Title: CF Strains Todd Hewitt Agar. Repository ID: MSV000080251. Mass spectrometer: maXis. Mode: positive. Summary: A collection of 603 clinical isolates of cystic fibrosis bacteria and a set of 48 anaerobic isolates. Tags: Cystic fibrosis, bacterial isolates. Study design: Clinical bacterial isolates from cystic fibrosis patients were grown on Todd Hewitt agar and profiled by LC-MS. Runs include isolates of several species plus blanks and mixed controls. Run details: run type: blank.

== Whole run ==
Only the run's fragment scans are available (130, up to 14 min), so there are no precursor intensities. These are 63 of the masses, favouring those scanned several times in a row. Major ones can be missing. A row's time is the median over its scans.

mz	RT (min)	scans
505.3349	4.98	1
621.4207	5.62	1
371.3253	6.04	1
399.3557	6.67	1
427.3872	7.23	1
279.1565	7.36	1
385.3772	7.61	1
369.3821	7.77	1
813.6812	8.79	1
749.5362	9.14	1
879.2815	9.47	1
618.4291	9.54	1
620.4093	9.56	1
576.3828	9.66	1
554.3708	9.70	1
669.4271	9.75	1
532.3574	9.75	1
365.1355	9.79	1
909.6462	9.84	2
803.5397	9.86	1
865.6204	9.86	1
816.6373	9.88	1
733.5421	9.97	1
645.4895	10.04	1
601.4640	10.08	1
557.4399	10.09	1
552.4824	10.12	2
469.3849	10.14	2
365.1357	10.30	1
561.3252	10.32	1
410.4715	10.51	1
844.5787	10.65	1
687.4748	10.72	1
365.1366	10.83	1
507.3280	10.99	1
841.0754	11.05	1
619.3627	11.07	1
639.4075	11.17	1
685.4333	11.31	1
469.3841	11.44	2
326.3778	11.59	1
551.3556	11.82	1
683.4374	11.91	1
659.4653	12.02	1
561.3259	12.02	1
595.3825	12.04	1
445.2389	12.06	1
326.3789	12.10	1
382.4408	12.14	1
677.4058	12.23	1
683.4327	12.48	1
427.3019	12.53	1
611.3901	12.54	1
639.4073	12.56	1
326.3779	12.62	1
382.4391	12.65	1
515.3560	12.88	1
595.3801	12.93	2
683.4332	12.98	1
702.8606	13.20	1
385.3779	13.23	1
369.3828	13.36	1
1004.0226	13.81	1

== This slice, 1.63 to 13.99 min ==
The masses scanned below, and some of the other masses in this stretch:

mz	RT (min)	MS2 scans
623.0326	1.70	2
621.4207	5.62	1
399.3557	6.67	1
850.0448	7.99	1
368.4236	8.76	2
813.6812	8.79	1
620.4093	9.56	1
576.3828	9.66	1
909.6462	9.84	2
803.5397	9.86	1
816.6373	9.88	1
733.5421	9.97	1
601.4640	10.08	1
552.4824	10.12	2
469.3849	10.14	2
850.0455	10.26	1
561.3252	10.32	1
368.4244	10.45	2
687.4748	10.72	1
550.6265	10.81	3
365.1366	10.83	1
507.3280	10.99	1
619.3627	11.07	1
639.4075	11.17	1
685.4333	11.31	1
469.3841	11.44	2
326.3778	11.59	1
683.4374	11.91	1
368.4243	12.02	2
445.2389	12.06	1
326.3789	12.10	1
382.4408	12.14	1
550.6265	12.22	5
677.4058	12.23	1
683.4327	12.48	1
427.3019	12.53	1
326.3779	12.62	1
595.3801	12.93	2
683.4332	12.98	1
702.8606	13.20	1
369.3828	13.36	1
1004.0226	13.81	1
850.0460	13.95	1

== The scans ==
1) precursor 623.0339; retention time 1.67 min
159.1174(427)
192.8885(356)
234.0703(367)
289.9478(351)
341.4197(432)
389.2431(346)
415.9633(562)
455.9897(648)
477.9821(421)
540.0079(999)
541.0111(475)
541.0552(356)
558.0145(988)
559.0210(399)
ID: Low-mass fragments fit 159.1174 C12H15+.

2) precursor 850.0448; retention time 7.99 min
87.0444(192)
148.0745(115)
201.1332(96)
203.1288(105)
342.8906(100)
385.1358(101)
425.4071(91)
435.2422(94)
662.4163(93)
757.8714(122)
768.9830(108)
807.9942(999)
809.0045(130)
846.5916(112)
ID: Mass differences fit C3H6 to 807.9942. Low-mass fragments fit 87.0444 C4H7O2+.

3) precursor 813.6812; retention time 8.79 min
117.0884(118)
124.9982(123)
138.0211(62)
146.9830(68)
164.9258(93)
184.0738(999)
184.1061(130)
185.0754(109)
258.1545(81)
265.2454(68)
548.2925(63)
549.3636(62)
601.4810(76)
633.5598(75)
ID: Likely formula C47H93N2O6P ([M+H]+, ion C47H94N2O6P+). Confidence 0.75. Class: Sphingolipids.
Assigned peaks:
146.9830 C4H4O4P+

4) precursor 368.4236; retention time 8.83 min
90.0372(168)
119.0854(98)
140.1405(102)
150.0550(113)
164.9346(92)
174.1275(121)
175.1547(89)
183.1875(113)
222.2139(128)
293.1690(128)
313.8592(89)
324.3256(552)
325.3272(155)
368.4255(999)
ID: Best ion formula, uncertain: C25H54N+. A better scan would help confirm this. Much of the strong signal is not assigned to this ion.

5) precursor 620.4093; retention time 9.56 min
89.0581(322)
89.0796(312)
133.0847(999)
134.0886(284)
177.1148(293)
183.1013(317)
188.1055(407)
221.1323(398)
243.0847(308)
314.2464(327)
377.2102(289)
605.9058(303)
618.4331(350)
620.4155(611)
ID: Low-mass fragments fit 89.0581 C4H9O2+. Commonly read as 89.0581 (polyethylene glycol unit), though other structures fit.

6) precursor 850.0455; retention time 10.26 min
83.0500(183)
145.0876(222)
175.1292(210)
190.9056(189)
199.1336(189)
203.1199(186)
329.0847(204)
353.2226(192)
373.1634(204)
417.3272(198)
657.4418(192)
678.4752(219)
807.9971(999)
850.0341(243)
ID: Mass differences fit C3H6 to 807.9971. Low-mass fragments fit 83.0500 C5H7O+.

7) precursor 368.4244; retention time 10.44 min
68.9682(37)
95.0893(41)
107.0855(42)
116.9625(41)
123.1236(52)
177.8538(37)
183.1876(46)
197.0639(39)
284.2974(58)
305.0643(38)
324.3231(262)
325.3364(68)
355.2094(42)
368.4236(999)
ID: Best ion formula, uncertain: C25H54N+. A better scan would help confirm this.

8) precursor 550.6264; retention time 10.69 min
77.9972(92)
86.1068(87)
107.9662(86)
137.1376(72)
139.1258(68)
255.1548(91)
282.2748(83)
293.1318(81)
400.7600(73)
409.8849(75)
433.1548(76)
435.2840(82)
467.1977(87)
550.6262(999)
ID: Best ion formula, uncertain: C38H80N+. A better scan would help confirm this.

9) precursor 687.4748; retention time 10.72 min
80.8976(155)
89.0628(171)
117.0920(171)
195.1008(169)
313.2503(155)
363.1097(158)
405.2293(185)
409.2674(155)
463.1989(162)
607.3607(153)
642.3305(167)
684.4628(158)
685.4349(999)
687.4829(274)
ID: Low-mass fragments fit 117.0920 C6H13O2+.

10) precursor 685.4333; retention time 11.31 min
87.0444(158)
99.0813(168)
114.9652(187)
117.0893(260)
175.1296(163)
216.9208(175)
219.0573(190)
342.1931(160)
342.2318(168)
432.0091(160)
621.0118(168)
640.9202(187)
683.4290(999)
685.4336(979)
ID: Low-mass fragments fit 99.0813 C6H11O+, 87.0444 C4H7O2+.

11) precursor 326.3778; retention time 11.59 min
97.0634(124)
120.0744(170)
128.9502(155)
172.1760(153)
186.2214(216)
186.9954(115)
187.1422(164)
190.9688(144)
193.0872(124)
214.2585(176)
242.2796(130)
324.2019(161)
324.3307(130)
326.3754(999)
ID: Ion formula C22H48N+; adduct and structure open. Much of the strong signal is not assigned to this ion.

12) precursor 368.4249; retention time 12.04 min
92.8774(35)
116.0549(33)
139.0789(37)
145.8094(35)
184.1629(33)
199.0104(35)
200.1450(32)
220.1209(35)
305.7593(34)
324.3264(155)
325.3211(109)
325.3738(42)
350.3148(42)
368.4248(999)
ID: Best ion formula, uncertain: C25H54N+.

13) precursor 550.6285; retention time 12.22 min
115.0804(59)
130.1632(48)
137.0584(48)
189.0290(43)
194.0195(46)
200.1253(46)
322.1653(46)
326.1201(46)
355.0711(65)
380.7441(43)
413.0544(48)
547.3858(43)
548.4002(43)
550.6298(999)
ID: Best ion formula, uncertain: C38H80N+.

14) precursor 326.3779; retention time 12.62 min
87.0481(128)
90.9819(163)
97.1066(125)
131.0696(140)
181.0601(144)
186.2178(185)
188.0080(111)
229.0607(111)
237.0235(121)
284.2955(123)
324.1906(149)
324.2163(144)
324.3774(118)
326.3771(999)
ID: Best ion formula, uncertain: C22H48N+.

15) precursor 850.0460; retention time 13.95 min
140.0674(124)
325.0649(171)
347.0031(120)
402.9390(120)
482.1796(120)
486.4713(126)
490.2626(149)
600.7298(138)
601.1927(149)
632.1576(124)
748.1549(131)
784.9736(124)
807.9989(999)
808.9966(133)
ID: Mass differences fit C3H6 to 807.9989.

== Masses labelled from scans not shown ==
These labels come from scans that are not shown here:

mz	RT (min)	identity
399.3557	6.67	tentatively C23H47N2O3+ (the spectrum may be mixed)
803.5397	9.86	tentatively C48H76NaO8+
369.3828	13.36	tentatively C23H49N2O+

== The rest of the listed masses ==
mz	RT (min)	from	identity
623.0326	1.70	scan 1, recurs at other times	not assigned (perhaps background, or a peak's tail)
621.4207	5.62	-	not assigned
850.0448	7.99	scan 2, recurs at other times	not assigned (perhaps background, or a peak's tail)
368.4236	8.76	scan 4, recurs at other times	tentatively C25H54N+ (the spectrum may be mixed) (perhaps background, or a peak's tail)
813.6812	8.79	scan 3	probably C47H93N2O6P [M+H]+
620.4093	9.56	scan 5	not assigned
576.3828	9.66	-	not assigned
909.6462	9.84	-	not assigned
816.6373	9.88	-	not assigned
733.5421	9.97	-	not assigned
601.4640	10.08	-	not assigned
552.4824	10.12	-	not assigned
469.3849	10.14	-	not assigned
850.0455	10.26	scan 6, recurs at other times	not assigned (perhaps background, or a peak's tail)
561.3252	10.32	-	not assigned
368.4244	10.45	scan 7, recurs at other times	tentatively C25H54N+ (perhaps background, or a peak's tail)
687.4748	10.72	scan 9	not assigned
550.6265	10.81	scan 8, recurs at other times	tentatively C38H80N+ (perhaps background, or a peak's tail)
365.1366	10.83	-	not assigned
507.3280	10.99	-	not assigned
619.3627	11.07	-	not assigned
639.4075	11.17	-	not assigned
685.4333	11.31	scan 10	not assigned
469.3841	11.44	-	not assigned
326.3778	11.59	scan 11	probably C22H48N+ (the spectrum may be mixed)
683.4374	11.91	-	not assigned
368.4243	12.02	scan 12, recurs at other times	tentatively C25H54N+ (perhaps background, or a peak's tail)
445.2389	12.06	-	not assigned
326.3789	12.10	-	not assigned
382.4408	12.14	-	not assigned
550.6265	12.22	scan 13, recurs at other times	tentatively C38H80N+ (perhaps background, or a peak's tail)
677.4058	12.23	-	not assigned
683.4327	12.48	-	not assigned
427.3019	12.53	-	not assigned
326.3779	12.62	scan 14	tentatively C22H48N+
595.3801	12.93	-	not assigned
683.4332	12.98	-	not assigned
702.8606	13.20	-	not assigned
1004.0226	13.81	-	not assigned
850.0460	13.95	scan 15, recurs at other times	not assigned (perhaps background, or a peak's tail)